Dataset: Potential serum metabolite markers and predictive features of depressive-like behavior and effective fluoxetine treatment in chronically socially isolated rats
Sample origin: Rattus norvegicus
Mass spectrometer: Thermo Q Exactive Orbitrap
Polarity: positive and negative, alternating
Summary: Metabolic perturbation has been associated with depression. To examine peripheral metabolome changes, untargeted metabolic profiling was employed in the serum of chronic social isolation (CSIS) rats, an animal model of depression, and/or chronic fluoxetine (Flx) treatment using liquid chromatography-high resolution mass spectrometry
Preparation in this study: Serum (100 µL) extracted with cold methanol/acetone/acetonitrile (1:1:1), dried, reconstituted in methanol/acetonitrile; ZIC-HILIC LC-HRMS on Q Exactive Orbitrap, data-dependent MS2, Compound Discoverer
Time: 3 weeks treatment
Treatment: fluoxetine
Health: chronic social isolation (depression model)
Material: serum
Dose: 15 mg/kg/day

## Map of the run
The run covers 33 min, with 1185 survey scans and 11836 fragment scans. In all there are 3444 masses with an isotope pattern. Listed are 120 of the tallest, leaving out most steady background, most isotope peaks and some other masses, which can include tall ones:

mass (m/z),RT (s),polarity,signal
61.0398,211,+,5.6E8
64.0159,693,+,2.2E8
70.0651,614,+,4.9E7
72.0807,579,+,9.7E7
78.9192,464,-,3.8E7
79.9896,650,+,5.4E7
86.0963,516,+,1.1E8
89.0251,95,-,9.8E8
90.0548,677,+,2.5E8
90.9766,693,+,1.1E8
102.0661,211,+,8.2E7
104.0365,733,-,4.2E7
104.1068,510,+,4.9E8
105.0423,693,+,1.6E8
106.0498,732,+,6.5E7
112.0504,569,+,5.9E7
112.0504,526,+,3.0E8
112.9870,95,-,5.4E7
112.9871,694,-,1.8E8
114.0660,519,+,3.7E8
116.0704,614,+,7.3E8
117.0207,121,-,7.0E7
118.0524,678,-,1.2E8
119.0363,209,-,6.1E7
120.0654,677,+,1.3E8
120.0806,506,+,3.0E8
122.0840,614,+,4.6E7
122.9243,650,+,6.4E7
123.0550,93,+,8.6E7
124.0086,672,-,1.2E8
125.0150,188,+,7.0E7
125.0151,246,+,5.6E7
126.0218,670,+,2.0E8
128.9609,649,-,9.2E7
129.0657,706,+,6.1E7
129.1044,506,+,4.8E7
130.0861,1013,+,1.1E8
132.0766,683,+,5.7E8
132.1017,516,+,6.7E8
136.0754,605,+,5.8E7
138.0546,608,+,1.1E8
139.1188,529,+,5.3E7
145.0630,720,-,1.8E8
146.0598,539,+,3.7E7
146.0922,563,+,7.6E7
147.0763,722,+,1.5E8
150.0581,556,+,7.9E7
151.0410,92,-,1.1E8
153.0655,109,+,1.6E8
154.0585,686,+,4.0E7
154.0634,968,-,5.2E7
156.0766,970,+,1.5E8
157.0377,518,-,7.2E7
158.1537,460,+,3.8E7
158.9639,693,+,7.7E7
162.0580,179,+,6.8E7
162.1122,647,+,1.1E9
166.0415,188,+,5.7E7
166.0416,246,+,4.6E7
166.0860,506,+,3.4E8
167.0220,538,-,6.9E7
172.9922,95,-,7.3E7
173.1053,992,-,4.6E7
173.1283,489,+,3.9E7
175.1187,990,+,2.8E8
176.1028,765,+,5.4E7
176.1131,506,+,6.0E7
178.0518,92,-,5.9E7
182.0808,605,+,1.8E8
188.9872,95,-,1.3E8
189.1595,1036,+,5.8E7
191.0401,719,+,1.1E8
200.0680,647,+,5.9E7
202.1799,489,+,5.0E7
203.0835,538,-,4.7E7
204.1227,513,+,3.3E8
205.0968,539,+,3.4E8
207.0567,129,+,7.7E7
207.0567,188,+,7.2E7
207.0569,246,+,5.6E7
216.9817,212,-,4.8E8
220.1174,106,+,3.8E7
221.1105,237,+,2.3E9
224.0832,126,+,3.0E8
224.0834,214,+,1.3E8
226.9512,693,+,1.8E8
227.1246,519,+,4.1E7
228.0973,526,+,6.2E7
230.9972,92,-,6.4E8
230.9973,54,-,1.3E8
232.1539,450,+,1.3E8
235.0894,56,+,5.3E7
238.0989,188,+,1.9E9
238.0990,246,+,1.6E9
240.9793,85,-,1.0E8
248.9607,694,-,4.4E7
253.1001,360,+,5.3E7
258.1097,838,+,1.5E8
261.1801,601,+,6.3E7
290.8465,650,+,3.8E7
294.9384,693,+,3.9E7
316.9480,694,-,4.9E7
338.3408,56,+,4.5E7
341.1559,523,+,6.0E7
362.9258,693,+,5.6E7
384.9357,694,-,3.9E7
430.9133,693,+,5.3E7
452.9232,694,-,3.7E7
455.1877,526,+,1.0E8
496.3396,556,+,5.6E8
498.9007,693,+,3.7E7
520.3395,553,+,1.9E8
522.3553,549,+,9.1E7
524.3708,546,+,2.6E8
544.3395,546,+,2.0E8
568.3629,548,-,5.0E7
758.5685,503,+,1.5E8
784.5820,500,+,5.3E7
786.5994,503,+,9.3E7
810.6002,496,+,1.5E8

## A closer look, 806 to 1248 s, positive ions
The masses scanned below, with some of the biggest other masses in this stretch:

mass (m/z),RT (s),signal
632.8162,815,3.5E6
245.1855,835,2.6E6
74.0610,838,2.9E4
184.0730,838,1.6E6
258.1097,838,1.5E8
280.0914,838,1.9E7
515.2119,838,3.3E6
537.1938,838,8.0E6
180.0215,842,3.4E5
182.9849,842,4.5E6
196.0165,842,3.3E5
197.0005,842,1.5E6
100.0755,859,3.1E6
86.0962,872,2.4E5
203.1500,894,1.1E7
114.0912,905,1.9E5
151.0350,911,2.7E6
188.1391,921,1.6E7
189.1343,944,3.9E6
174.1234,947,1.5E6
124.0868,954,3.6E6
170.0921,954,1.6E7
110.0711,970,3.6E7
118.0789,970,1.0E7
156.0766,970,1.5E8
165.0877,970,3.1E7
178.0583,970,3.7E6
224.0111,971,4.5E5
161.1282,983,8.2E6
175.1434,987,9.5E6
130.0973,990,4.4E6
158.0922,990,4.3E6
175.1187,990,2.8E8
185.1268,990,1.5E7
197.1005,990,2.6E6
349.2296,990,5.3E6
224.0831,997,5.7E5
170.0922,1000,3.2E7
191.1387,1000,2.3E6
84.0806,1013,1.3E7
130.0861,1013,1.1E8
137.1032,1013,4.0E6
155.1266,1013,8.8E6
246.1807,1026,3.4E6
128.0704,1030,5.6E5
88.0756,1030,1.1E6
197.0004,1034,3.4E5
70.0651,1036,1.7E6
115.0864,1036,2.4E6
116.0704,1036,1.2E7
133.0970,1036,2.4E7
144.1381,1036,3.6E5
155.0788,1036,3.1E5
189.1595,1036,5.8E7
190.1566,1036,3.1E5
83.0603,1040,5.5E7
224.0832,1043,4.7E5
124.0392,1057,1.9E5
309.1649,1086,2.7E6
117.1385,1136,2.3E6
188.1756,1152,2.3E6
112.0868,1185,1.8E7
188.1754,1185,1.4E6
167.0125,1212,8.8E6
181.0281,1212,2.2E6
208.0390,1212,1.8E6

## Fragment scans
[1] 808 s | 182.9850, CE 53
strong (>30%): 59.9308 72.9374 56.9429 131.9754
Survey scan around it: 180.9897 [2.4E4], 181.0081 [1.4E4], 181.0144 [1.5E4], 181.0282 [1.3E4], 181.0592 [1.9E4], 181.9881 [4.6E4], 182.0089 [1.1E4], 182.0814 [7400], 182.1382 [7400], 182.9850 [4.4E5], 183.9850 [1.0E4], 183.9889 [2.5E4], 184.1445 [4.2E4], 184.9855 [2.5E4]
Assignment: Reads as inorganic or metal-containing ion. Confidence 0.65.

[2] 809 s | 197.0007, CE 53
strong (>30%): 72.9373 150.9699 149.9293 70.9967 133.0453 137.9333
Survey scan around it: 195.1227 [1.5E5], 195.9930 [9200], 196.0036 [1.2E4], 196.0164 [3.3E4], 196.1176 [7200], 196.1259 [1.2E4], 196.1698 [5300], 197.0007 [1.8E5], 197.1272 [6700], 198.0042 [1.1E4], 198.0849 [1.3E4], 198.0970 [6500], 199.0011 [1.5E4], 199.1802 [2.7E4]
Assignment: Reads as inorganic or metal-containing ion. Confidence 0.65.

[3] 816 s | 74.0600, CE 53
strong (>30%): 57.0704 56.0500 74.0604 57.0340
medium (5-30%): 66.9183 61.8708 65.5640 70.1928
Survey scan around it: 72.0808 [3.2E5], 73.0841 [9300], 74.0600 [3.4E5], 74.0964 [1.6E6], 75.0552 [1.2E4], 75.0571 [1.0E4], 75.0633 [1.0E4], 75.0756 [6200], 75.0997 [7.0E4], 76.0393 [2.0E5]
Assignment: Ion C3H8NO+, likely [M+H]+ of C3H7NO; structure open. Confidence 0.88. The spectrum may be mixed.
Peak formulas, by exact mass:
- m/z 56.0500 C3H6N+ loss of H2O
- m/z 57.0340 C3H5O+ loss of NH3
- m/z 74.0604 C3H8NO+ (precursor)
Ranked candidates for C3H7NO [M+H]+:
- Aminoacetone, CC(=O)CN, p=0.51
- not listed, p=0.49

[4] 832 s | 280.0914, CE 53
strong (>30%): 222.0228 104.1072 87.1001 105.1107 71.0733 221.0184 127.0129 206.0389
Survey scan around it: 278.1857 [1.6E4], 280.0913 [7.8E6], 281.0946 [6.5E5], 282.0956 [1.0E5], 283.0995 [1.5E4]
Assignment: Ion formula C8H20NNaO6P+; adduct and structure open. Much of the strong signal is not assigned to this ion.

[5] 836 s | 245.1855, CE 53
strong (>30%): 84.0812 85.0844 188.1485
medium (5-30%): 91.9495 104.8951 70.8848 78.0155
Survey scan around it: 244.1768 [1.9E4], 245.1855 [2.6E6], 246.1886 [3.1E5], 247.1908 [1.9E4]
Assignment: Ion formula probably C12H25N2O3+. Much of the strong signal is not assigned to this ion.

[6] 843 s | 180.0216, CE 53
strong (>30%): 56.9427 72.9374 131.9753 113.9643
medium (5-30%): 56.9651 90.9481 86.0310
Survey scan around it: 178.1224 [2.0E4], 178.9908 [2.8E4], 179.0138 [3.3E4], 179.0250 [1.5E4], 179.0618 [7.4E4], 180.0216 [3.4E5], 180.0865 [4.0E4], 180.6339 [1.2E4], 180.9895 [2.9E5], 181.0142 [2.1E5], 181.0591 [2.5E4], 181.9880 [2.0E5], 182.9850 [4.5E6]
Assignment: Reads as inorganic or metal-containing ion. Confidence 0.80.

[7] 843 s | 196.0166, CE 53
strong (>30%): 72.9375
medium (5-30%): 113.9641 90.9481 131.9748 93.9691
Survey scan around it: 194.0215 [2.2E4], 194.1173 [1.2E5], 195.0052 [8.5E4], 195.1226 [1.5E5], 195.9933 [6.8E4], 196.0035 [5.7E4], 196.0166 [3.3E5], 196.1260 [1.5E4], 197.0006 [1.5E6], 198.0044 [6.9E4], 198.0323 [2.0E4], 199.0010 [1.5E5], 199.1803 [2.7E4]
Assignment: Reads as inorganic or metal-containing ion. Confidence 0.80.

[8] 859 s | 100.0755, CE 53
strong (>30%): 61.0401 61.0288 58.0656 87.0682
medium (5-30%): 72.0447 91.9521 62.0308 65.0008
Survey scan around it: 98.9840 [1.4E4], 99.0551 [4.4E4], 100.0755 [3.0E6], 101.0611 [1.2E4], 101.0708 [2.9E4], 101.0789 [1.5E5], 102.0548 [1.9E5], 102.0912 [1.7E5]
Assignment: Ion formula C5H10NO+; adduct and structure open. Much of the strong signal is not assigned to this ion.

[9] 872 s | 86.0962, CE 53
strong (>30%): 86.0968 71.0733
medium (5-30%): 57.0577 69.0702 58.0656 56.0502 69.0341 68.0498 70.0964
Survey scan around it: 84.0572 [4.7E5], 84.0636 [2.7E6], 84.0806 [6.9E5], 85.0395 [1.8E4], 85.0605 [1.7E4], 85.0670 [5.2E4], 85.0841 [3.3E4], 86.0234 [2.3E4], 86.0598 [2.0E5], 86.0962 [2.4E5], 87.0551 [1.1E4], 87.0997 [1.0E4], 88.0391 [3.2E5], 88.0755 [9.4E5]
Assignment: Ion formula C5H12N+; adduct and structure open. A better scan would help confirm this. Confidence 0.98.
Peak formulas, by exact mass:
- m/z 56.0502 C3H6N+ loss of C2H6
- m/z 58.0656 C3H8N+ loss of C2H4
- m/z 69.0702 C5H9+ loss of NH3
- m/z 86.0968 C5H12N+ (precursor)

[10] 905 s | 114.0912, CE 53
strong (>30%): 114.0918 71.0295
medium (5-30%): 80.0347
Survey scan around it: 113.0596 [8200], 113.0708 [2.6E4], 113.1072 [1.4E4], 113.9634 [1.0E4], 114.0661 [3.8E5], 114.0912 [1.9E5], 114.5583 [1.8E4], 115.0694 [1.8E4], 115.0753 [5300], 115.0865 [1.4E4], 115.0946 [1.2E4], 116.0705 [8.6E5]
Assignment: Ion formula probably C6H12NO+. A better scan would help confirm this. The spectrum may be mixed.

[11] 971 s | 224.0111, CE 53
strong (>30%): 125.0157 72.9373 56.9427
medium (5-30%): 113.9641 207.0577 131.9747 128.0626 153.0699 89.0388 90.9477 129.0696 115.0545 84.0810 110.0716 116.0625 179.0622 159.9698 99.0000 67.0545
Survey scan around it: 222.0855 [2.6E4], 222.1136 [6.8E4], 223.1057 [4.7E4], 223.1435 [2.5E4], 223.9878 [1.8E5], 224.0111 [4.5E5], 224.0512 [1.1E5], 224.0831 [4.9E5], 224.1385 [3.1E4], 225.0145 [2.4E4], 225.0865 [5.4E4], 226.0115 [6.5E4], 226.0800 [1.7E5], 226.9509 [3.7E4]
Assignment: Unknown. The spectrum may be mixed.

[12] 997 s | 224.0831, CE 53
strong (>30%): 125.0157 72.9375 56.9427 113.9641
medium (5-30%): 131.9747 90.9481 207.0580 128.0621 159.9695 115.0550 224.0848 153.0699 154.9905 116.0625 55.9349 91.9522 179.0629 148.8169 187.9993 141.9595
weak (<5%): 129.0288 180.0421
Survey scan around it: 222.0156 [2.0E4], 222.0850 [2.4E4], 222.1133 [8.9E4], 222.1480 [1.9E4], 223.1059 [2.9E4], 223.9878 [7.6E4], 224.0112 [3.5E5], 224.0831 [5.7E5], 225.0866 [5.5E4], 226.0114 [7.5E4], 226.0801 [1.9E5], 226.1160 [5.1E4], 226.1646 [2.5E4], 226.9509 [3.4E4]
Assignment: Mass differences fit NH3 to 207.0580.

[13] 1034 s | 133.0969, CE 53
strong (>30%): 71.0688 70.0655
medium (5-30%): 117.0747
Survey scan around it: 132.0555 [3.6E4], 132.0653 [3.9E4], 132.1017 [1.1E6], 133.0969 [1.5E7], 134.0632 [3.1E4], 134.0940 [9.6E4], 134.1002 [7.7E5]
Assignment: Ion C5H13N2O2+, likely [M+H]+ of C5H12N2O2; structure open. Much of the strong signal is not assigned to this ion.

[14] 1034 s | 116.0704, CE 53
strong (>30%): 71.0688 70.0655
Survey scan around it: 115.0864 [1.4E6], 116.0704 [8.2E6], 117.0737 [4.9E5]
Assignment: Appears at about the same time as scan 13, and together they fit one molecule, C5H12N2O2, as [M+H]+ there and [M+H-NH3]+ here. That would make the ion C5H10NO2+.

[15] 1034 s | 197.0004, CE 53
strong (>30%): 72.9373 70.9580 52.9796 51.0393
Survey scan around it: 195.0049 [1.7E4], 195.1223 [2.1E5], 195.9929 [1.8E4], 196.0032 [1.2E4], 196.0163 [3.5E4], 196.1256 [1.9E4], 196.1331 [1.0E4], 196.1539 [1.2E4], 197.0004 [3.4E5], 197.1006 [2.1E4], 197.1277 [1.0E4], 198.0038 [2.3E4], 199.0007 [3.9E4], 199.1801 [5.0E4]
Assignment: Reads as inorganic or metal-containing ion. Confidence 0.65.

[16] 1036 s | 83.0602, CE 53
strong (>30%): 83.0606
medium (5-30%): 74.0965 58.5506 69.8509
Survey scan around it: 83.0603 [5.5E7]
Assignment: Ion formula C4H7N2+; adduct and structure open. A better scan would help confirm this.

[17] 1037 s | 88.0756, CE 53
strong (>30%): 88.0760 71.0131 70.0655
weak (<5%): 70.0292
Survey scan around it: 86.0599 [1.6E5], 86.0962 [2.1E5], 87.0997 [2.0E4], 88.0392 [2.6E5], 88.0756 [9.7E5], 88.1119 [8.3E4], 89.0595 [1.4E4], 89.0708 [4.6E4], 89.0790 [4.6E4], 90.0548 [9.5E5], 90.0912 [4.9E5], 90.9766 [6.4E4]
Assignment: Ion C4H10NO+, likely [M+H]+ of C4H9NO; structure open.

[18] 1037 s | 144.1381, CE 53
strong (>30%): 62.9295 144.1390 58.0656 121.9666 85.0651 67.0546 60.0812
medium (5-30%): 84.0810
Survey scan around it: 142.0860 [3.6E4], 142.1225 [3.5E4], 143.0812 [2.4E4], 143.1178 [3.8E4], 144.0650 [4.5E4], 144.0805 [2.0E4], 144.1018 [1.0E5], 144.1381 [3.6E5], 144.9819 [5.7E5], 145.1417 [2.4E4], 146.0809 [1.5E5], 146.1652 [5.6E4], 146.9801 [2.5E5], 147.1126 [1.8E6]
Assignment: Ion formula C8H18NO+; adduct and structure open. Confidence 1.00.
Peak formulas, by exact mass:
- m/z 58.0656 C3H8N+ loss of C5H10O
- m/z 60.0812 C3H10N+ loss of C5H8O
- m/z 67.0546 C5H7+
- m/z 84.0810 C5H10N+ loss of C3H8O
- m/z 85.0651 C5H9O+ loss of C3H9N
- m/z 144.1390 C8H18NO+ (precursor)
Ranked candidates for C8H18NO [M]+:
- N,N,N-trimethyl-N-(4-oxopentyl)ammonium, CC(=O)CCC[N+](C)(C)C, p=0.08
- C=C(C)C(O)C[N+](C)(C)C (in silico), p=0.06
- (2-cyclopropyl-2-hydroxyethyl)-trimethylazanium, C[N+](C)(C)CC(O)C1CC1, p=0.05
- CC=CC(O)C[N+](C)(C)C (in silico), p=0.05
- trimethyl(5-oxopentyl)azanium, C[N+](C)(C)CCCCC=O, p=0.03
- not listed, p=0.73

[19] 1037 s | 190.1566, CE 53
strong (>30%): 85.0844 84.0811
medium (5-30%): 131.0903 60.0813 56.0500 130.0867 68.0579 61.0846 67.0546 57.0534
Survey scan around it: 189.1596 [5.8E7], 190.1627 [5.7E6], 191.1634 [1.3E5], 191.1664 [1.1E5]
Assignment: Unknown. The spectrum may be mixed.

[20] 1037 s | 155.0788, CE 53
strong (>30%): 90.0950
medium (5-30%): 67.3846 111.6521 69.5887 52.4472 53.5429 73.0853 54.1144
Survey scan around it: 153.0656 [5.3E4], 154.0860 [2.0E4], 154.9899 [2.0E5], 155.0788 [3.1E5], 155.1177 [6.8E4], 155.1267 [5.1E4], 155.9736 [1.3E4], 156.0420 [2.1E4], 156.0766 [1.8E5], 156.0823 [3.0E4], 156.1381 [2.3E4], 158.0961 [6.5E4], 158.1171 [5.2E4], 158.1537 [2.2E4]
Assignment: Appears at about the same time as scan 13, and together they fit one molecule, C5H12N2O2, as [M+H]+ there and [M+Na]+ here. That would make the ion C5H12N2NaO2+.

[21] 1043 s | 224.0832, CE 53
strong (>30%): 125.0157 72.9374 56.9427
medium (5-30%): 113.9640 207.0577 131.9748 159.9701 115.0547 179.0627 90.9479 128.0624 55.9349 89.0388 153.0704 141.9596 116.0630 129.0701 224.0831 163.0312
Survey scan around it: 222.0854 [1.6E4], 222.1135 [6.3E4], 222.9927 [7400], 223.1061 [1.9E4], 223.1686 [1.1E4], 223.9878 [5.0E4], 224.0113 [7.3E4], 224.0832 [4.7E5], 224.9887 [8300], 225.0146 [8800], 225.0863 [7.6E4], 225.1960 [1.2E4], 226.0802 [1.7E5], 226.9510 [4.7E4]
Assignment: Ion formula C12H15ClNO+; adduct and structure open. Much of the strong signal is not assigned to this ion.

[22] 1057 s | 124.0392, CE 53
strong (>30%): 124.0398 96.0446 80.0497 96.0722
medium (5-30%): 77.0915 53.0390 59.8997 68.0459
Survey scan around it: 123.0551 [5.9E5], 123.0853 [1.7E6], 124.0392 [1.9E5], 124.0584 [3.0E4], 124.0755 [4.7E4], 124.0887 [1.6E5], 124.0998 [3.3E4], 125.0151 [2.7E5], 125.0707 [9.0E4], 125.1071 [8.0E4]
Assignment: Tentatively nicotinic acid, O=C(O)c1cccnc1 or a related isomer (C6H5NO2, [M+H]+). Confidence 0.70. Class: Pyridines and derivatives. The spectrum may be mixed.
Peak formulas, by exact mass:
- m/z 53.0390 C4H5+ loss of C2HNO2
- m/z 80.0497 C5H6N+ loss of CO2
- m/z 96.0446 C5H6NO+ loss of CO
- m/z 124.0398 C6H6NO2+ (precursor)
Ranked candidates for C6H5NO2 [M+H]+:
- nicotinic acid, O=C(O)c1cccnc1, p=0.35
- Isonicotinic acid, O=C(O)c1ccncc1, p=0.07
- 1,4-dihydrofuro[3,4-b]pyrrol-6-one, O=C1OCc2cc[nH]c21, p=0.03
- not listed, p=0.55

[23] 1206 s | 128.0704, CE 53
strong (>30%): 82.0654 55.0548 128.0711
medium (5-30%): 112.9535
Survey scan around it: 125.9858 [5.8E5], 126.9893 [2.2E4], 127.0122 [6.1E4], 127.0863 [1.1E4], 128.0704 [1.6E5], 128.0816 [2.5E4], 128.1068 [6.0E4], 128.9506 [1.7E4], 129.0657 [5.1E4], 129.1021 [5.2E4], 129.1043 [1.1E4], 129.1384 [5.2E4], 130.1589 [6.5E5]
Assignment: Ion formula C6H10NO2+; adduct and structure open. Confidence 0.98.
Peak formulas, by exact mass:
- m/z 55.0548 C4H7+ loss of C2H3NO2
- m/z 82.0654 C5H8N+ loss of CH2O2
- m/z 128.0711 C6H10NO2+ (precursor)
Ranked candidates for C6H9NO2 [M+H]+:
- 2,3,4,5-tetrahydropyridine-2-carboxylic acid, O=C(O)C1CCCC=N1, p=0.21
- 4-Methylene-proline, C=C1CNC(C(=O)O)C1, p=0.08
- 3-azabicyclo[3.1.0]hexane-2-carboxylic acid, O=C(O)C1NCC2CC21, p=0.06
- not listed, p=0.65

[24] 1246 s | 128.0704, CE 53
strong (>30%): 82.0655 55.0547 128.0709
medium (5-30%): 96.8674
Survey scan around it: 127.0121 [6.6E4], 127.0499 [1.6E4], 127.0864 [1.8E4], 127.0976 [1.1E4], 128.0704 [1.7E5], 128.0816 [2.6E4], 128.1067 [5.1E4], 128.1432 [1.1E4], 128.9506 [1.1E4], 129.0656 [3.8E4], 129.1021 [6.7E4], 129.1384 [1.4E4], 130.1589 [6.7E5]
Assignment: Ion formula C6H10NO2+; adduct and structure open. Confidence 0.98.
Peak formulas, by exact mass:
- m/z 55.0547 C4H7+ loss of C2H3NO2
- m/z 82.0655 C5H8N+ loss of CH2O2
- m/z 128.0709 C6H10NO2+ (precursor)
Ranked candidates for C6H9NO2 [M+H]+:
- 2,3,4,5-tetrahydropyridine-2-carboxylic acid, O=C(O)C1CCCC=N1, p=0.24
- 4-Methylene-proline, C=C1CNC(C(=O)O)C1, p=0.09
- 3-azabicyclo[3.1.0]hexane-2-carboxylic acid, O=C(O)C1NCC2CC21, p=0.06
- Baikiain, O=C(O)C1CC=CCN1, p=0.05
- not listed, p=0.56

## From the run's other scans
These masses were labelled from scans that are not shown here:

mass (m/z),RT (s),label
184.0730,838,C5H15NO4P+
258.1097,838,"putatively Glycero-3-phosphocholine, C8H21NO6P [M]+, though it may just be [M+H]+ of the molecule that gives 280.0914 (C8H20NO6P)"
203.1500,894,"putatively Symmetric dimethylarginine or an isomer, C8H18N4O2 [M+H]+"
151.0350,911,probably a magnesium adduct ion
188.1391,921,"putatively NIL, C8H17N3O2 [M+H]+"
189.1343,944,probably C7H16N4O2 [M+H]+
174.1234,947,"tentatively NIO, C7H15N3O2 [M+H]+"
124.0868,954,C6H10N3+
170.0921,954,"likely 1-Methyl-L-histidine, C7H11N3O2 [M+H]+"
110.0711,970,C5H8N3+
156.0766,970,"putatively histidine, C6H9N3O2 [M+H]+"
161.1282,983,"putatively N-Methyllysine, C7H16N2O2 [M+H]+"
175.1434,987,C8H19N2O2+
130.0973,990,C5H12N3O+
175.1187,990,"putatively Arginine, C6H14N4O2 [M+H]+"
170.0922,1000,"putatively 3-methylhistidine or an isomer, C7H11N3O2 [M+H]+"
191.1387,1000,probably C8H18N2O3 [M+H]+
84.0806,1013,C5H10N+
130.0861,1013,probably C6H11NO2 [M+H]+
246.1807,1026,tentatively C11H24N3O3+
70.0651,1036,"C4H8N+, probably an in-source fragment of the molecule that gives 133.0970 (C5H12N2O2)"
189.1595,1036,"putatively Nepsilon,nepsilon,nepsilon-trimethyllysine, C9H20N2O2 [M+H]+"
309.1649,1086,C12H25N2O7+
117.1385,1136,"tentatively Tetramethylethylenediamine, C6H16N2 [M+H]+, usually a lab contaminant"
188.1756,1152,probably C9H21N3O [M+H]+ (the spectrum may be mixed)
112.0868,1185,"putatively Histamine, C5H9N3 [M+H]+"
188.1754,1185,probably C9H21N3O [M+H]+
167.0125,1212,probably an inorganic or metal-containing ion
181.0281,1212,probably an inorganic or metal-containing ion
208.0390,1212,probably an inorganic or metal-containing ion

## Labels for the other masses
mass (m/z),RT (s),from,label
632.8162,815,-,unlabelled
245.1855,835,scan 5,tentatively C12H25N2O3+ (the spectrum may be mixed)
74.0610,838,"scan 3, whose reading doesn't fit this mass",unlabelled
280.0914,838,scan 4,"probably C8H20NNaO6P+ (the spectrum may be mixed), which with 515.2119 and 537.1938 fits [M+Na]+ of C8H20NO6P"
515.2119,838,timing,probably [2M+H]+ of the molecule that gives 280.0914 (C8H20NO6P)
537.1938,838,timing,probably [2M+Na]+ of the molecule that gives 280.0914 (C8H20NO6P)
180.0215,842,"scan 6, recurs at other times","probably an inorganic or metal-containing ion (perhaps background, or a peak's tail)"
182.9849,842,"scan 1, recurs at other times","probably an inorganic or metal-containing ion (perhaps background, or a peak's tail)"
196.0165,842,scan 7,probably an inorganic or metal-containing ion
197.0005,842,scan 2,probably an inorganic or metal-containing ion
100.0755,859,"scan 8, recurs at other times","probably C5H10NO+ (the spectrum may be mixed) (perhaps background, or a peak's tail)"
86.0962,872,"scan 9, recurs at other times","probably C5H12N+ (perhaps background, or a peak's tail)"
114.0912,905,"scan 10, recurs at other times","tentatively C6H12NO+ (the spectrum may be mixed) (perhaps background, or a peak's tail)"
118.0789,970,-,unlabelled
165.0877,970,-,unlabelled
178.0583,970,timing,probably [M+Na]+ of the molecule that gives 156.0766 (putatively histidine)
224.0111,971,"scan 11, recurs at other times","unlabelled (perhaps background, or a peak's tail)"
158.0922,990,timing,probably [M+H-NH3]+ of the molecule that gives 175.1187 (putatively Arginine)
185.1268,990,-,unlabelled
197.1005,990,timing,probably [M+Na]+ of the molecule that gives 175.1187 (putatively Arginine)
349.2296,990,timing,probably [2M+H]+ of the molecule that gives 175.1187 (putatively Arginine)
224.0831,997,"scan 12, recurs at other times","unlabelled (perhaps background, or a peak's tail)"
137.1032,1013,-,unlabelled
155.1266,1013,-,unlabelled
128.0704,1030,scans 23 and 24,C6H10NO2+
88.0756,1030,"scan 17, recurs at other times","probably C4H9NO [M+H]+ (perhaps background, or a peak's tail)"
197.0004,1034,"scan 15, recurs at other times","probably an inorganic or metal-containing ion (perhaps background, or a peak's tail)"
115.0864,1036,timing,probably [M+H-H2O]+ of the molecule that gives 133.0970 (C5H12N2O2)
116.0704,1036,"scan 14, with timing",probably [M+H-NH3]+ of the molecule that gives 133.0970 (C5H12N2O2)
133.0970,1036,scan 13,probably C5H12N2O2 [M+H]+ (the spectrum may be mixed)
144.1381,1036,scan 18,C8H18NO+
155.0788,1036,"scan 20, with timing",probably [M+Na]+ of the molecule that gives 133.0970 (C5H12N2O2)
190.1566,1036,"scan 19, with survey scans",probably an isotope peak of 189.1595
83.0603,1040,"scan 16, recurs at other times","probably C4H7N2+ (perhaps background, or a peak's tail)"
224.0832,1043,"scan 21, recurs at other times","probably C12H15ClNO+ (the spectrum may be mixed) (perhaps background, or a peak's tail)"
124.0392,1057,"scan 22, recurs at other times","tentatively nicotinic acid or an isomer, C6H5NO2 [M+H]+ (the spectrum may be mixed) (perhaps background, or a peak's tail)"

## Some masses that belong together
- At 838 s, 3 masses probably come from one molecule, C8H20NO6P: 280.0914 [M+Na]+, 515.2119 [2M+H]+ and 537.1938 [2M+Na]+.
- At 970 s, 2 masses probably come from one molecule, putatively histidine (C6H9N3O2): 156.0766 [M+H]+ and 178.0583 [M+Na]+.
- At 990 s, 4 masses probably come from one molecule, putatively Arginine (C6H14N4O2): 175.1187 [M+H]+, 197.1005 [M+Na]+, 349.2296 [2M+H]+ and 158.0922 [M+H-NH3]+.
- At 1036 s, 5 masses probably come from one molecule, C5H12N2O2: 133.0970 [M+H]+, 155.0788 [M+Na]+, 115.0864 [M+H-H2O]+, 116.0704 [M+H-NH3]+ and 70.0651 fragment.